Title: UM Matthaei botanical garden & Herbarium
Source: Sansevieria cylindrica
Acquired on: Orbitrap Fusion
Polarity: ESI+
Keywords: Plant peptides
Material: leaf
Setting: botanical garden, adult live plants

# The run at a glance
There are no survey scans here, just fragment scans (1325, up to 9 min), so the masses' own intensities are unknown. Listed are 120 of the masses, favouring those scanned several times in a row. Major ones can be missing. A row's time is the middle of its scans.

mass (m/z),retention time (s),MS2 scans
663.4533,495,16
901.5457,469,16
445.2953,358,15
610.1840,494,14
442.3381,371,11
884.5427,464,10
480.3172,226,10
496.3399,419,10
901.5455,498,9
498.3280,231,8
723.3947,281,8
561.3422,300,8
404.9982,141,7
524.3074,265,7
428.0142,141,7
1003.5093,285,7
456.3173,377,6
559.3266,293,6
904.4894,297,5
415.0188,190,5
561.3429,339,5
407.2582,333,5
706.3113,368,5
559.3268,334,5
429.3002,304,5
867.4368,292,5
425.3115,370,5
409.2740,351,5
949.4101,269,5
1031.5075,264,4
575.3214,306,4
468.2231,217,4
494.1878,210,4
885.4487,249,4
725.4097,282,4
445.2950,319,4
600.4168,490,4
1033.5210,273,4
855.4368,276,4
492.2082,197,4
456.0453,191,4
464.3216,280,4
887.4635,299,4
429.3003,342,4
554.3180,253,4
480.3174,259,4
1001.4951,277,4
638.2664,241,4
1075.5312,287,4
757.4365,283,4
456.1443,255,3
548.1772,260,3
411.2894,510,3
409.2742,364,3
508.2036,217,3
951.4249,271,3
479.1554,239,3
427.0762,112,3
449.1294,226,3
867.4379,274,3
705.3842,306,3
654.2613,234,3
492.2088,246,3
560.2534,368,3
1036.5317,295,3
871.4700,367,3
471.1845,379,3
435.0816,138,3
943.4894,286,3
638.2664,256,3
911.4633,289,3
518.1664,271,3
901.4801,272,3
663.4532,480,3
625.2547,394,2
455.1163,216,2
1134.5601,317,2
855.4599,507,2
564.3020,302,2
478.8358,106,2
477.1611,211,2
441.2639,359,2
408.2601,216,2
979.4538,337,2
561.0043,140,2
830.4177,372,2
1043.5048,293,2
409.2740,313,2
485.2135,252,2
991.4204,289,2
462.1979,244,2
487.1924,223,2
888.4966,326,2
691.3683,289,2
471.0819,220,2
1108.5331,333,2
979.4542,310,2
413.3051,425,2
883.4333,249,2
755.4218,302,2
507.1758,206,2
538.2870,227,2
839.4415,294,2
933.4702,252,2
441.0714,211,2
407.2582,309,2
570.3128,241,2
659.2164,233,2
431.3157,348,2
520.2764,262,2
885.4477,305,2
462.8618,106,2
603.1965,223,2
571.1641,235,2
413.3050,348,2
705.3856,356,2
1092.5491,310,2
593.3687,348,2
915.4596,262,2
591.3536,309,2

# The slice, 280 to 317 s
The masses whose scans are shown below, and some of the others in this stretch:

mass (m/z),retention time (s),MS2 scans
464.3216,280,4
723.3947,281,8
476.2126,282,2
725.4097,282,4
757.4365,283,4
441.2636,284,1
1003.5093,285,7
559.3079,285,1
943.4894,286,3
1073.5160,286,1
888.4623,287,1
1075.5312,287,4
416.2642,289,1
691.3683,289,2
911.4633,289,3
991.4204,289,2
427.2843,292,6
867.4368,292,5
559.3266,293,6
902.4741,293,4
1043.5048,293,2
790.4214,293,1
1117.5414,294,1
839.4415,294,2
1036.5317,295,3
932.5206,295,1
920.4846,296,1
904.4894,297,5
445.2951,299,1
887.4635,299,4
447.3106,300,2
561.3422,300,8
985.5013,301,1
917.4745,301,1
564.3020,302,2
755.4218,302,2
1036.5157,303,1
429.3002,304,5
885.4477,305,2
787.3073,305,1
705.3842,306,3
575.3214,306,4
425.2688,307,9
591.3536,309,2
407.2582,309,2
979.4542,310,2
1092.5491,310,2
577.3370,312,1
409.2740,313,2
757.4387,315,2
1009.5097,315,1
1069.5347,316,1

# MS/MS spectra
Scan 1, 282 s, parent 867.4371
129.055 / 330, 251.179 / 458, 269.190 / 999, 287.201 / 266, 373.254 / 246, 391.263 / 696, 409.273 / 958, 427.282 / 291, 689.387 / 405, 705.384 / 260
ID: Ion formula C44H67O17+; adduct and structure open. Likely class: Steroids and steroid derivatives.
Annotated peaks:
- 705.384 = C38H57O12+ (loss of C6H10O5)
- 689.387 = C38H57O11+ (loss of C6H10O6)
- 409.273 = C27H37O3+
- 391.263 = C27H35O2+
- 373.254 = C27H33O+
- 287.201 = C19H27O2+
- 269.190 = C19H25O+
- 251.179 = C19H23+
- 129.055 = C6H9O3+

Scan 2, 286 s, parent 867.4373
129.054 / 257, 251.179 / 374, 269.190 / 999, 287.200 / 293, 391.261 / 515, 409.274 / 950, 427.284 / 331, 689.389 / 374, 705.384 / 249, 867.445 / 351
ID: Ion formula C44H67O17+; adduct and structure open. Likely class: Steroids and steroid derivatives.
Annotated peaks:
- 867.445 = C44H67O17+ (precursor)
- 705.384 = C38H57O12+ (loss of C6H10O5)
- 689.389 = C38H57O11+ (loss of C6H10O6)
- 427.284 = C27H39O4+
- 409.274 = C27H37O3+
- 287.200 = C19H27O2+
- 269.190 = C19H25O+
- 251.179 = C19H23+
- 129.054 = C6H9O3+

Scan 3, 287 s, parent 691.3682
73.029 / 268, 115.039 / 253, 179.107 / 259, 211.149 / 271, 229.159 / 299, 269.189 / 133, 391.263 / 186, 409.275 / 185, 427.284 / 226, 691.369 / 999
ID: Ion formula C37H55O12+; adduct and structure open. Likely class: Steroids and steroid derivatives.
Annotated peaks:
- 691.369 = C37H55O12+ (precursor)
- 427.284 = C27H39O4+
- 409.275 = C27H37O3+
- 391.263 = C27H35O2+
- 269.189 = C19H25O+
- 229.159 = C16H21O+
- 211.149 = C16H19+
- 179.107 = C11H15O2+
- 115.039 = C5H7O3+
- 73.029 = C3H5O2+

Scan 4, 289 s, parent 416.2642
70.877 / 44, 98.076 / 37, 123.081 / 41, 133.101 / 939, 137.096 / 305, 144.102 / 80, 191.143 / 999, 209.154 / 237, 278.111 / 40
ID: Ion C21H38NO7+, likely [M+NH4]+ of C21H34O7; structure open.
Annotated peaks:
- 209.154 = C13H21O2+
- 191.143 = C13H19O+
- 137.096 = C9H13O+
- 133.101 = C10H13+
- 123.081 = C8H11O+

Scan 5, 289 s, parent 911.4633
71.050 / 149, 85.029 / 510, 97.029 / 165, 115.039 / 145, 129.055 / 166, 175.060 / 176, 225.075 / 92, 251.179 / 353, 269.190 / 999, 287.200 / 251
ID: Ion C46H71O18+, likely [M+H]+ of C46H70O18; structure open. Likely class: Steroids and steroid derivatives.
Annotated peaks:
- 287.200 = C19H27O2+
- 269.190 = C19H25O+
- 251.179 = C19H23+
- 225.075 = C11H13O5+
- 175.060 = C7H11O5+
- 129.055 = C6H9O3+
- 115.039 = C5H7O3+
- 97.029 = C5H5O2+
- 85.029 = C4H5O2+
- 71.050 = C4H7O+

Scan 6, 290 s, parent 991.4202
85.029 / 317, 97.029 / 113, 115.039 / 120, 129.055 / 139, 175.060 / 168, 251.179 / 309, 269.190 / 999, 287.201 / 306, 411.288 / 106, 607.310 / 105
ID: Small ions: 129.055 C6H9O3+, 115.039 C5H7O3+, 97.029 C5H5O2+, 85.029 C4H5O2+.

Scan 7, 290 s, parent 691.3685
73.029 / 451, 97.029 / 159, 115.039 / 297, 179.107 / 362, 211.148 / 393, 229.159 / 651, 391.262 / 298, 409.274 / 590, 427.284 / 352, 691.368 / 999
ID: Ion formula C37H55O12+; adduct and structure open. Likely class: Steroids and steroid derivatives.
Annotated peaks:
- 691.368 = C37H55O12+ (precursor)
- 427.284 = C27H39O4+
- 409.274 = C27H37O3+
- 391.262 = C27H35O2+
- 229.159 = C16H21O+
- 211.148 = C16H19+
- 179.107 = C11H15O2+
- 115.039 = C5H7O3+
- 97.029 = C5H5O2+
- 73.029 = C3H5O2+

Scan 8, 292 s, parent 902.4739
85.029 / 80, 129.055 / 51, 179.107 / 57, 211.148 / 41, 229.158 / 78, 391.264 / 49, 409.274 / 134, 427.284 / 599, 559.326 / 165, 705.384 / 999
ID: Ion C44H72NO18+, likely [M+NH4]+ of C44H68O18; structure open. Likely class: Steroids and steroid derivatives.
Annotated peaks:
- 705.384 = C38H57O12+ (loss of C6H15NO6)
- 559.326 = C32H47O8+
- 427.284 = C27H39O4+
- 409.274 = C27H37O3+
- 391.264 = C27H35O2+
- 229.158 = C16H21O+
- 211.148 = C16H19+
- 179.107 = C11H15O2+
- 129.055 = C6H9O3+
- 85.029 = C4H5O2+

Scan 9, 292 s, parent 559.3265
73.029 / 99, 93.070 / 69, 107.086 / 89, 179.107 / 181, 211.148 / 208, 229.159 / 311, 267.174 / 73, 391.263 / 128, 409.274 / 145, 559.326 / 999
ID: Ion formula C32H47O8+; adduct and structure open. Likely class: Steroids and steroid derivatives.
Annotated peaks:
- 559.326 = C32H47O8+ (precursor)
- 409.274 = C27H37O3+ (loss of C5H10O5)
- 391.263 = C27H35O2+ (loss of C5H12O6)
- 267.174 = C19H23O+
- 229.159 = C16H21O+
- 211.148 = C16H19+
- 179.107 = C11H15O2+
- 107.086 = C8H11+
- 93.070 = C7H9+
- 73.029 = C3H5O2+

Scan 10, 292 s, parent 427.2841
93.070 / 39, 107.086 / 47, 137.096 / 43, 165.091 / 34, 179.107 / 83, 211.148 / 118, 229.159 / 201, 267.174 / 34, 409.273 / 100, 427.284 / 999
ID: Ion formula C27H39O4+; adduct and structure open. May be an in-source fragment.
Annotated peaks:
- 427.284 = C27H39O4+ (precursor)
- 409.273 = C27H37O3+ (loss of H2O)
- 267.174 = C19H23O+ (loss of C8H16O3)
- 229.159 = C16H21O+ (loss of C11H18O3)
- 211.148 = C16H19+
- 179.107 = C11H15O2+
- 165.091 = C10H13O2+
- 137.096 = C9H13O+
- 107.086 = C8H11+
- 93.070 = C7H9+

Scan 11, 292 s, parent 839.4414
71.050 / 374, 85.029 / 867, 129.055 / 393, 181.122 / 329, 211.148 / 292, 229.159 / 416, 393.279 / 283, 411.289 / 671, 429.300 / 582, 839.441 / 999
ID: Ion C43H67O16+, likely [M+H]+ of C43H66O16; structure open. Likely class: Steroids and steroid derivatives.
Annotated peaks:
- 839.441 = C43H67O16+ (precursor)
- 429.300 = C27H41O4+
- 411.289 = C27H39O3+
- 393.279 = C27H37O2+
- 229.159 = C16H21O+
- 211.148 = C16H19+
- 181.122 = C11H17O2+
- 129.055 = C6H9O3+
- 85.029 = C4H5O2+
- 71.050 = C4H7O+

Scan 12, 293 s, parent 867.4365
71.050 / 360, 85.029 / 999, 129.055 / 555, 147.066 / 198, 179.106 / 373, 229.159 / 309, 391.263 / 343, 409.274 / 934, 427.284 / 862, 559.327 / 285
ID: Ion C44H67O17+, likely [M+H]+ of C44H66O17; structure open. Likely class: Steroids and steroid derivatives.
Annotated peaks:
- 559.327 = C32H47O8+
- 427.284 = C27H39O4+
- 409.274 = C27H37O3+
- 391.263 = C27H35O2+
- 229.159 = C16H21O+
- 179.106 = C11H15O2+
- 147.066 = C6H11O4+
- 129.055 = C6H9O3+
- 85.029 = C4H5O2+
- 71.050 = C4H7O+

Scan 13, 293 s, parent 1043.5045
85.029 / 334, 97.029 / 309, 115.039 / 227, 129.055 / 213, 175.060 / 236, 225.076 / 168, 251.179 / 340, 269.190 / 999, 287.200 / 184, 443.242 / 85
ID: [M+H]+ of C51H78O22; a weak lead is C=C(CCC1=C(C)C2C(CC3C4CC=C5CC(O)CC(OC6OCC(OC(C)=O)C(OC7OCC(O)C(O)C7O)C6OC6OC(C)C(O)C(O)C6O)C5(C)C4CCC32C)O1)COC1OC(CO)C(O)C(O)C1O or something close to it. Likely class: Steroids and steroid derivatives.
Structure candidates for C51H78O22 [M+H]+, most likely first:
- C=C(CCC1=C(C)C2C(CC3C4CC=C5CC(O)CC(OC6OCC(OC(C)=O)C(OC7OCC(O)C(O)C7O)C6OC6OC(C)C(O)C(O)C6O)C5(C)C4CCC32C)O1)COC1OC(CO)C(O)C(O)C1O, p=0.15
- none of these, p=0.85
Annotated peaks:
- 443.242 = C26H35O6+
- 287.200 = C19H27O2+
- 269.190 = C19H25O+
- 251.179 = C19H23+
- 225.076 = C11H13O5+
- 175.060 = C7H11O5+
- 129.055 = C6H9O3+
- 115.039 = C5H7O3+
- 97.029 = C5H5O2+
- 85.029 = C4H5O2+

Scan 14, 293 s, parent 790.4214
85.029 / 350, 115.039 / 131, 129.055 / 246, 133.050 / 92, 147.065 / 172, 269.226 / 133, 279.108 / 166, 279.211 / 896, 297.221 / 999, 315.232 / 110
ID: Ion C38H64NO16+, likely [M+NH4]+ of C38H60O16; structure open. Likely class: Steroids and steroid derivatives.
Structure candidates for C38H60O16 [M+NH4]+, most likely first:
- C=CC1(C)C=C2C(=O)CC3C(C)(C)C(OC4OC(COC5OC(CO)C(O)C(O)C5O)C(O)C(O)C4OC4OC(C)C(O)C(O)C4O)CCC3(C)C2CC1, p=0.07
- CC(=O)C1=CCC2C3CCC4CC(OC5OC(CO)C(O)C(O)C5OC5OC(CO)C(OC6OCC(O)C(O)C6O)C(O)C5O)CCC4(C)C3CCC12C, p=0.04
- none of these, p=0.89
Annotated peaks:
- 315.232 = C21H31O2+
- 297.221 = C21H29O+
- 279.211 = C21H27+
- 279.108 = C11H19O8+
- 269.226 = C20H29+
- 147.065 = C6H11O4+
- 133.050 = C5H9O4+
- 129.055 = C6H9O3+
- 115.039 = C5H7O3+
- 85.029 = C4H5O2+

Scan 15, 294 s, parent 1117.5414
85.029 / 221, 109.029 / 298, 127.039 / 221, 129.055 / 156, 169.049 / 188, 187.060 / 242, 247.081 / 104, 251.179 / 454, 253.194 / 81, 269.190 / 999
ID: Ion formula C54H85O24+; adduct and structure open. Likely class: Steroids and steroid derivatives.
Annotated peaks:
- 269.190 = C19H25O+
- 253.194 = C19H25+
- 251.179 = C19H23+
- 247.081 = C10H15O7+
- 187.060 = C8H11O5+
- 169.049 = C8H9O4+
- 129.055 = C6H9O3+
- 127.039 = C6H7O3+
- 109.029 = C6H5O2+
- 85.029 = C4H5O2+

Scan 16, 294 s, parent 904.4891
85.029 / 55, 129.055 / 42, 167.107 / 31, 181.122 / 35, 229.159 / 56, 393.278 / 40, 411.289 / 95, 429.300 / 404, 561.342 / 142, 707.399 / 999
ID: Ion C44H74NO18+, likely [M+NH4]+ of C44H70O18; structure open. Likely class: Steroids and steroid derivatives.
Annotated peaks:
- 707.399 = C38H59O12+ (loss of C6H15NO6)
- 561.342 = C32H49O8+
- 429.300 = C27H41O4+
- 411.289 = C27H39O3+
- 229.159 = C16H21O+
- 129.055 = C6H9O3+
- 85.029 = C4H5O2+

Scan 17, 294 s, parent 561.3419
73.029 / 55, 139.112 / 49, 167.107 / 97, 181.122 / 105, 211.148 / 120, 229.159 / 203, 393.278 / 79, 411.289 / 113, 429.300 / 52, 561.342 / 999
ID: Ion formula C32H49O8+; adduct and structure open.
Annotated peaks:
- 561.342 = C32H49O8+ (precursor)
- 429.300 = C27H41O4+ (loss of C5H8O4)
- 411.289 = C27H39O3+ (loss of C5H10O5)
- 393.278 = C27H37O2+ (loss of C5H12O6)
- 229.159 = C16H21O+
- 211.148 = C16H19+
- 181.122 = C11H17O2+
- 167.107 = C10H15O2+
- 139.112 = C9H15O+
- 73.029 = C3H5O2+

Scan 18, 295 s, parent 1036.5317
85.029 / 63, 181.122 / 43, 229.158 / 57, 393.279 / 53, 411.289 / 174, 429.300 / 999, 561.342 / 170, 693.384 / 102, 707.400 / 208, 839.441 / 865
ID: [M+NH4]+ of C49H78O22; a weak lead is C=C(CCC1(O)OC2CC3C4CC=C5CC(O)CC(OC6OCC(O)C(OC7OCC(O)C(O)C7O)C6OC6OC(C)C(O)C(O)C6O)C5(C)C4CCC3(C)C2C1C)COC1OC(CO)C(O)C(O)C1O or something close to it. Likely class: Steroids and steroid derivatives.
Annotated peaks:
- 839.441 = C43H67O16+ (loss of C6H15NO6)
- 707.400 = C38H59O12+
- 693.384 = C37H57O12+
- 429.300 = C27H41O4+
- 411.289 = C27H39O3+
- 393.279 = C27H37O2+
- 229.158 = C16H21O+
- 181.122 = C11H17O2+
- 85.029 = C4H5O2+

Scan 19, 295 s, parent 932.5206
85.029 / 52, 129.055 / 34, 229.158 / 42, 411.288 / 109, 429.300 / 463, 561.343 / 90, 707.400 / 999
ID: Ion C46H78NO18+, likely [M+NH4]+ of C46H74O18; structure open.
Structure candidates for C46H74O18 [M+NH4]+, most likely first:
- COC1OC2(CCC1C)OC1CC3C4CC=C5CC(OC6OC(CO)C(OC7OC(CO)C(O)C(O)C7O)C(O)C6OC6OC(C)C(O)C(O)C6O)CCC5(C)C4CCC3(C)C1C2C, p=0.10
- COC1OC2(CCC1C)OC1CC3C4CC=C5CC(OC6OC(COC7OC(CO)C(O)C(O)C7O)C(O)C(O)C6OC6OC(C)C(O)C(O)C6O)CCC5(C)C4CCC3(C)C1C2C, p=0.07
- CC1CCC2(OC1)OC1CCC3C4CC=C5CC(OC6OC(CO)C(O)C(OC7OC(CO)C(O)C(O)C7O)C6OC6OC(C)C(O)C(O)C6O)CCC5(C)C4CCC3(C)C1(O)C2C, p=0.07
- COC1OC2(CCC1C)OC1CC3C4CC=C5CC(OC6OC(CO)C(OC7OC(C)C(O)C(O)C7O)C(O)C6OC6OC(C)C(O)C(O)C6O)CCC5(C)C4CC(O)C3(C)C1C2C, p=0.06
- COC1OC2(CCC1C)OC1CC3C4CC=C5CC(OC6OC(CO)C(OC7OC(C)C(O)C(O)C7O)C(O)C6OC6OC(C)C(O)C(O)C6O)CCC5(C)C4CCC3(C)C1(O)C2C, p=0.05
- none of these, p=0.65
Annotated peaks:
- 707.400 = C38H59O12+
- 561.343 = C32H49O8+
- 429.300 = C27H41O4+
- 411.288 = C27H39O3+
- 229.158 = C16H21O+
- 85.029 = C4H5O2+

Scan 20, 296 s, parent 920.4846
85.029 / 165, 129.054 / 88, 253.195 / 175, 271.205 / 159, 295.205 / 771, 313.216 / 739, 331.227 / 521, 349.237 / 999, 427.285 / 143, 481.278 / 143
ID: Tentative composition C44H74NO19+. Likely class: Steroids and steroid derivatives.
Structure candidates for C44H70O19 [M+NH4]+, most likely first:
- CC1COC2(OC3CC4C5CC=C6CC(O)CC(OC7OC(CO)C(O)C(OC8OCC(O)C(O)C8O)C7OC7OC(C)C(O)C(O)C7O)C6(C)C5CCC4(C)C3C2C)C(O)C1O, p=0.14
- CC(C)C(=O)OCC1OC(OC2C(COC(=O)C(C)C)OC(OC(=O)C(C)C)C(OC(=O)C(C)C)C2OC(=O)C(C)C)C(OC(=O)C(C)C)C(OC(=O)C(C)C)C1OC(=O)C(C)C, p=0.06
- CC(CCC1(O)OC2CC3C4CC=C5CC(OC6OC7(CO)C(O)C(O)C67OC6OC(O)C(O)C(O)C6O)CCC5(C)C4CCC3(C)C2C1C)COC1OC(CO)C(O)C(O)C1O, p=0.05
- none of these, p=0.75
Annotated peaks:
- 481.278 = C26H41O8+
- 427.285 = C27H39O4+
- 349.237 = C21H33O4+
- 331.227 = C21H31O3+
- 313.216 = C21H29O2+
- 295.205 = C21H27O+
- 271.205 = C19H27O+
- 253.195 = C19H25+
- 129.054 = C6H9O3+
- 85.029 = C4H5O2+

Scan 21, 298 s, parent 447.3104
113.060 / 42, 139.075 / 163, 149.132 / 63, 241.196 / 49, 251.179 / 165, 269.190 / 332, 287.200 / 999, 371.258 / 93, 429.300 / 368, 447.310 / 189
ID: Ion formula C27H43O5+; adduct and structure open. Likely class: Steroids and steroid derivatives.
Annotated peaks:
- 447.310 = C27H43O5+ (precursor)
- 429.300 = C27H41O4+ (loss of H2O)
- 371.258 = C24H35O3+ (loss of C3H8O2)
- 287.200 = C19H27O2+ (loss of C8H16O3)
- 269.190 = C19H25O+ (loss of C8H18O4)
- 241.196 = C18H25+
- 149.132 = C11H17+
- 139.075 = C8H11O2+
- 113.060 = C6H9O2+

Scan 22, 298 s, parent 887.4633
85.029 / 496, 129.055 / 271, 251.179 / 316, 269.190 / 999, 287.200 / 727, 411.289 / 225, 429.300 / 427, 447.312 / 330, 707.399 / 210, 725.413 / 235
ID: Appears at about the same time as scan 16, and the two masses fit one molecule, C44H70O18, as [M+NH4]+ there and [M+H]+ here. That would make the ion C44H71O18+.
Annotated peaks:
- 725.413 = C38H61O13+ (loss of C6H10O5)
- 707.399 = C38H59O12+ (loss of C6H12O6)
- 447.312 = C27H43O5+
- 429.300 = C27H41O4+
- 411.289 = C27H39O3+
- 287.200 = C19H27O2+
- 269.190 = C19H25O+
- 251.179 = C19H23+
- 129.055 = C6H9O3+
- 85.029 = C4H5O2+

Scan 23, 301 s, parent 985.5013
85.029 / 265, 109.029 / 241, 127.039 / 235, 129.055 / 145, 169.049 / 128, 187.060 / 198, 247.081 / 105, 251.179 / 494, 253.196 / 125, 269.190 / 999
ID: Ion C49H77O20+, likely [M+H]+ of C49H76O20; structure open. Likely class: Steroids and steroid derivatives.
Annotated peaks:
- 269.190 = C19H25O+
- 253.196 = C19H25+
- 251.179 = C19H23+
- 247.081 = C10H15O7+
- 187.060 = C8H11O5+
- 169.049 = C8H9O4+
- 129.055 = C6H9O3+
- 127.039 = C6H7O3+
- 109.029 = C6H5O2+
- 85.029 = C4H5O2+

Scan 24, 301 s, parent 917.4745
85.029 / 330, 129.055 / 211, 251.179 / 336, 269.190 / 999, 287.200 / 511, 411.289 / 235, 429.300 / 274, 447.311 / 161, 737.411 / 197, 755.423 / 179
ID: Ion C45H73O19+, likely [M+H]+ of C45H72O19; structure open. Likely class: Steroids and steroid derivatives.
Annotated peaks:
- 755.423 = C39H63O14+ (loss of C6H10O5)
- 737.411 = C39H61O13+ (loss of C6H12O6)
- 447.311 = C27H43O5+
- 429.300 = C27H41O4+
- 411.289 = C27H39O3+
- 287.200 = C19H27O2+
- 269.190 = C19H25O+
- 251.179 = C19H23+
- 129.055 = C6H9O3+
- 85.029 = C4H5O2+

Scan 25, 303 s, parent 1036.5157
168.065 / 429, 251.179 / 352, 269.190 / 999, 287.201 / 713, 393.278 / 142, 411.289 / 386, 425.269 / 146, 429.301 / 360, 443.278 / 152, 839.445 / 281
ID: Tentative composition C58H74N3O14+. This ion alone may not settle the call.
Annotated peaks:
- 429.301 = C27H41O4+
- 425.269 = C27H37O4+
- 411.289 = C27H39O3+
- 393.278 = C27H37O2+
- 287.201 = C19H27O2+
- 269.190 = C19H25O+
- 251.179 = C19H23+
- 168.065 = C8H10NO3+

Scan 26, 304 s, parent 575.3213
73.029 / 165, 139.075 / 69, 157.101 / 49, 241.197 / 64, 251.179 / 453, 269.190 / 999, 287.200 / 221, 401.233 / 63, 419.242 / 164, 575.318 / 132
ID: Ion formula C32H47O9+; adduct and structure open. Likely class: Steroids and steroid derivatives.
Annotated peaks:
- 575.318 = C32H47O9+ (precursor)
- 419.242 = C24H35O6+ (loss of C8H12O3)
- 401.233 = C24H33O5+ (loss of C8H14O4)
- 287.200 = C19H27O2+
- 269.190 = C19H25O+
- 251.179 = C19H23+
- 157.101 = C12H13+
- 139.075 = C8H11O2+
- 73.029 = C3H5O2+

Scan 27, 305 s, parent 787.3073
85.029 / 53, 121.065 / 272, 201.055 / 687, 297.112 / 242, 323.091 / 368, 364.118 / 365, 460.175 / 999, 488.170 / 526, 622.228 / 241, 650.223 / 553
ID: Ion C42H47N2O13+, likely [M+H]+ of C42H46N2O13; structure open. Likely class: Lignan glycosides.
Annotated peaks:
- 650.223 = C34H36NO12+ (loss of C8H11NO)
- 622.228 = C33H36NO11+ (loss of C9H11NO2)
- 488.170 = C28H26NO7+
- 460.175 = C27H26NO6+
- 364.118 = C21H18NO5+
- 323.091 = C19H15O5+
- 297.112 = C18H17O4+
- 201.055 = C12H9O3+
- 121.065 = C8H9O+
- 85.029 = C4H5O2+

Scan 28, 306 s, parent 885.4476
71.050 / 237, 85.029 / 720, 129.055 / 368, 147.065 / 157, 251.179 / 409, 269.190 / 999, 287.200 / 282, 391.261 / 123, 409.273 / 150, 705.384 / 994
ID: Ion C44H69O18+, likely [M+H]+ of C44H68O18; structure open. Likely class: Steroids and steroid derivatives.
Annotated peaks:
- 705.384 = C38H57O12+ (loss of C6H12O6)
- 409.273 = C27H37O3+
- 287.200 = C19H27O2+
- 269.190 = C19H25O+
- 251.179 = C19H23+
- 147.065 = C6H11O4+
- 129.055 = C6H9O3+
- 85.029 = C4H5O2+
- 71.050 = C4H7O+

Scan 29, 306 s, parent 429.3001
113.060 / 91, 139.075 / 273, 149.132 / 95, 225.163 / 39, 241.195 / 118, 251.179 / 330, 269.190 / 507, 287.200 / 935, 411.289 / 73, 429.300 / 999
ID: Ion formula C27H41O4+; adduct and structure open.
Annotated peaks:
- 429.300 = C27H41O4+ (precursor)
- 411.289 = C27H39O3+ (loss of H2O)
- 287.200 = C19H27O2+ (loss of C8H14O2)
- 269.190 = C19H25O+ (loss of C8H16O3)
- 251.179 = C19H23+ (loss of C8H18O4)
- 241.195 = C18H25+ (loss of C9H16O4)
- 225.163 = C17H21+
- 149.132 = C11H17+
- 139.075 = C8H11O2+
- 113.060 = C6H9O2+

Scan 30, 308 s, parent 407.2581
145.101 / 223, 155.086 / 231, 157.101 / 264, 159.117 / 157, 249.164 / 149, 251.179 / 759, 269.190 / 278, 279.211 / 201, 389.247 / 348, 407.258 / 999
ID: Ion formula C27H35O3+; adduct and structure open.
Annotated peaks:
- 407.258 = C27H35O3+ (precursor)
- 389.247 = C27H33O2+ (loss of H2O)
- 279.211 = C21H27+ (loss of C6H8O3)
- 269.190 = C19H25O+ (loss of C8H10O2)
- 251.179 = C19H23+ (loss of C8H12O3)
- 249.164 = C19H21+ (loss of C8H14O3)
- 159.117 = C12H15+
- 157.101 = C12H13+
- 155.086 = C12H11+
- 145.101 = C11H13+

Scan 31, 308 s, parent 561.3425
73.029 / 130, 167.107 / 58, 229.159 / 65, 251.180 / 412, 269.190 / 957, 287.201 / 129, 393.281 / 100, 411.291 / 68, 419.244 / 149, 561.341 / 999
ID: Ion C32H49O8+, likely [M+H]+ of C32H48O8; structure open. Likely class: Steroids and steroid derivatives.
Structure candidates for C32H48O8 [M+H]+, most likely first:
- C=C1CCC2(OC1)OC1CC3C4CC=C5CC(O)CC(OC6OCC(O)C(O)C6O)C5(C)C4CCC3(C)C1C2C, p=0.13
- C=C1CCC2(OC1)OC1CC3C4CC=C5CC(OC6OCC(O)C(O)C6O)CC(O)C5(C)C4CCC3(C)C1C2C, p=0.12
- none of these, p=0.75
Annotated peaks:
- 561.341 = C32H49O8+ (precursor)
- 419.244 = C24H35O6+ (loss of C8H14O2)
- 411.291 = C27H39O3+ (loss of C5H10O5)
- 287.201 = C19H27O2+
- 269.190 = C19H25O+
- 251.180 = C19H23+
- 229.159 = C16H21O+
- 167.107 = C10H15O2+
- 73.029 = C3H5O2+

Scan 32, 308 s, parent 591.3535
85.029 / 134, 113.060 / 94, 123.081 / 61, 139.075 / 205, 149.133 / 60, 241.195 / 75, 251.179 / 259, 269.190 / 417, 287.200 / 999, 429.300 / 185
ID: Ion formula C33H51O9+; adduct and structure open. Likely class: Steroids and steroid derivatives.
Annotated peaks:
- 429.300 = C27H41O4+ (loss of C6H10O5)
- 287.200 = C19H27O2+
- 269.190 = C19H25O+
- 251.179 = C19H23+
- 241.195 = C18H25+
- 149.133 = C11H17+
- 139.075 = C8H11O2+
- 123.081 = C8H11O+
- 113.060 = C6H9O2+
- 85.029 = C4H5O2+

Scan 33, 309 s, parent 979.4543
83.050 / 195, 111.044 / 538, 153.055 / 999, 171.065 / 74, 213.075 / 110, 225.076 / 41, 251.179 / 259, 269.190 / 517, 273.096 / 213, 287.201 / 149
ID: Tentative composition C47H72NaO20+. This ion alone may not settle the call.
Annotated peaks:
- 287.201 = C19H27O2+
- 273.096 = C12H17O7+
- 269.190 = C19H25O+
- 251.179 = C19H23+
- 225.076 = C11H13O5+
- 213.075 = C10H13O5+
- 171.065 = C8H11O4+
- 153.055 = C8H9O3+
- 111.044 = C6H7O2+
- 83.050 = C5H7O+

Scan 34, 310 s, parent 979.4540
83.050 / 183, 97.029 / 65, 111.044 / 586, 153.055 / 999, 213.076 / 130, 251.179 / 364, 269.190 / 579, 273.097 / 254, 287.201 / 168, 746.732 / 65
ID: Small ions: 111.044 C6H7O2+, 97.029 C5H5O2+, 83.050 C5H7O+.

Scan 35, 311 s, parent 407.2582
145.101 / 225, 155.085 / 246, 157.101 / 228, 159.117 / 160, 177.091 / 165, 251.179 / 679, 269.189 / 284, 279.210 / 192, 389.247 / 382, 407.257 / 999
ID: Ion formula C27H35O3+; adduct and structure open.
Annotated peaks:
- 407.257 = C27H35O3+ (precursor)
- 389.247 = C27H33O2+ (loss of H2O)
- 279.210 = C21H27+ (loss of C6H8O3)
- 269.189 = C19H25O+ (loss of C8H10O2)
- 251.179 = C19H23+ (loss of C8H12O3)
- 177.091 = C11H13O2+
- 159.117 = C12H15+
- 157.101 = C12H13+
- 155.085 = C12H11+
- 145.101 = C11H13+

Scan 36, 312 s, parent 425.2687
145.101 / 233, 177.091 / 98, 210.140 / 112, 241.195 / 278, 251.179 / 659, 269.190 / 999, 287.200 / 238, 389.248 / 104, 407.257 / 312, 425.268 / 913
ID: Ion formula C27H37O4+; adduct and structure open.
Annotated peaks:
- 425.268 = C27H37O4+ (precursor)
- 407.257 = C27H35O3+ (loss of H2O)
- 389.248 = C27H33O2+ (loss of 2 H2O)
- 287.200 = C19H27O2+ (loss of C8H10O2)
- 269.190 = C19H25O+ (loss of C8H12O3)
- 251.179 = C19H23+ (loss of C8H14O4)
- 241.195 = C18H25+ (loss of C9H12O4)
- 210.140 = C16H18+•
- 177.091 = C11H13O2+
- 145.101 = C11H13+

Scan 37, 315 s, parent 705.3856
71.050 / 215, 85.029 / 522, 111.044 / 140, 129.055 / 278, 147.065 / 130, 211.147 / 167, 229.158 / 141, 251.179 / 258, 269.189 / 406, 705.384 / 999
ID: Tentative composition C38H57O12+.
Annotated peaks:
- 705.384 = C38H57O12+ (precursor)
- 269.189 = C19H25O+
- 251.179 = C19H23+
- 229.158 = C16H21O+
- 211.147 = C16H19+
- 147.065 = C6H11O4+
- 129.055 = C6H9O3+
- 111.044 = C6H7O2+
- 85.029 = C4H5O2+
- 71.050 = C4H7O+

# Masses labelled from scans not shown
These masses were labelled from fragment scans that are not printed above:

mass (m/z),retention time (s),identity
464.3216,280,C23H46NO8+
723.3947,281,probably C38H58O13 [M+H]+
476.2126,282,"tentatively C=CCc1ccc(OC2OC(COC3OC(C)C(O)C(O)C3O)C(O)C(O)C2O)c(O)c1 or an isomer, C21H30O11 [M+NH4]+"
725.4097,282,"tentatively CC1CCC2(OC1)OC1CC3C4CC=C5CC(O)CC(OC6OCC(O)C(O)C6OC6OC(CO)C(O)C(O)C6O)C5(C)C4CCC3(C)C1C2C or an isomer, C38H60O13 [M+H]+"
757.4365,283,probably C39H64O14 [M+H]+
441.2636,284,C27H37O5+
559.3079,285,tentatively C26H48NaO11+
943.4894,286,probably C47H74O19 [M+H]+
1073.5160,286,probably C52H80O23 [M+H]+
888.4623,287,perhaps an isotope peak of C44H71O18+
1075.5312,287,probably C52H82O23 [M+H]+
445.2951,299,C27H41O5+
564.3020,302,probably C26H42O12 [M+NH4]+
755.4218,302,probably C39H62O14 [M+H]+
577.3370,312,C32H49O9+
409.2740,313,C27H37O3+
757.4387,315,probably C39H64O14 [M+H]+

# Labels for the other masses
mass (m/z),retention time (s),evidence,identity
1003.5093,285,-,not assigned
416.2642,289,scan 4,probably C21H34O7 [M+NH4]+
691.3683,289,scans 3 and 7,C37H55O12+
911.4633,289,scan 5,probably C46H70O18 [M+H]+
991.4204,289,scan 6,not assigned
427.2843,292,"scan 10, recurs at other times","C27H39O4+ (perhaps background, or a peak's tail)"
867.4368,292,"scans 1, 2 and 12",probably C44H66O17 [M+H]+
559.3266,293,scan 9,C32H47O8+
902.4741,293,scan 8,probably C44H68O18 [M+NH4]+
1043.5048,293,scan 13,"tentatively C=C(CCC1=C(C)C2C(CC3C4CC=C5CC(O)CC(OC6OCC(OC(C)=O)C(OC7OCC(O)C(O)C7O)C6OC6OC(C)C(O)C(O)C6O)C5(C)C4CCC32C)O1)COC1OC(CO)C(O)C(O)C1O or an isomer, C51H78O22 [M+H]+"
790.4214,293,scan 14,probably C38H60O16 [M+NH4]+
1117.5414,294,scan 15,C54H85O24+
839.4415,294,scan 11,probably C43H66O16 [M+H]+
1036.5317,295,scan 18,"tentatively C=C(CCC1(O)OC2CC3C4CC=C5CC(O)CC(OC6OCC(O)C(OC7OCC(O)C(O)C7O)C6OC6OC(C)C(O)C(O)C6O)C5(C)C4CCC3(C)C2C1C)COC1OC(CO)C(O)C(O)C1O or an isomer, C49H78O22 [M+NH4]+"
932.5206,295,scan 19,probably C46H74O18 [M+NH4]+
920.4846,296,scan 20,tentatively C44H74NO19+
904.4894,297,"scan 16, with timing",probably [M+NH4]+ of the molecule that gives 887.4635 (C44H70O18)
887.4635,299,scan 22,probably C44H70O18 [M+H]+
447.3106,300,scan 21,C27H43O5+
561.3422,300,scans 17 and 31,probably C32H48O8 [M+H]+
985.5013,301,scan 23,probably C49H76O20 [M+H]+
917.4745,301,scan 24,probably C45H72O19 [M+H]+
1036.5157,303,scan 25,tentatively C58H74N3O14+
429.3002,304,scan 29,C27H41O4+
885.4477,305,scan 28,probably C44H68O18 [M+H]+
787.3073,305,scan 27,probably C42H46N2O13 [M+H]+
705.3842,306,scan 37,tentatively C38H57O12+
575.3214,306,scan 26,C32H47O9+
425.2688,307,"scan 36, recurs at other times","C27H37O4+ (perhaps background, or a peak's tail)"
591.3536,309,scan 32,C33H51O9+
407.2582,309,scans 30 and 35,C27H35O3+
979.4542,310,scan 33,tentatively C47H72NaO20+
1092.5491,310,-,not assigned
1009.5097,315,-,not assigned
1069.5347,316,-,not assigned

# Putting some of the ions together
- At 299 s, 2 masses probably come from one molecule, C44H70O18: 887.4635 [M+H]+ and 904.4894 [M+NH4]+.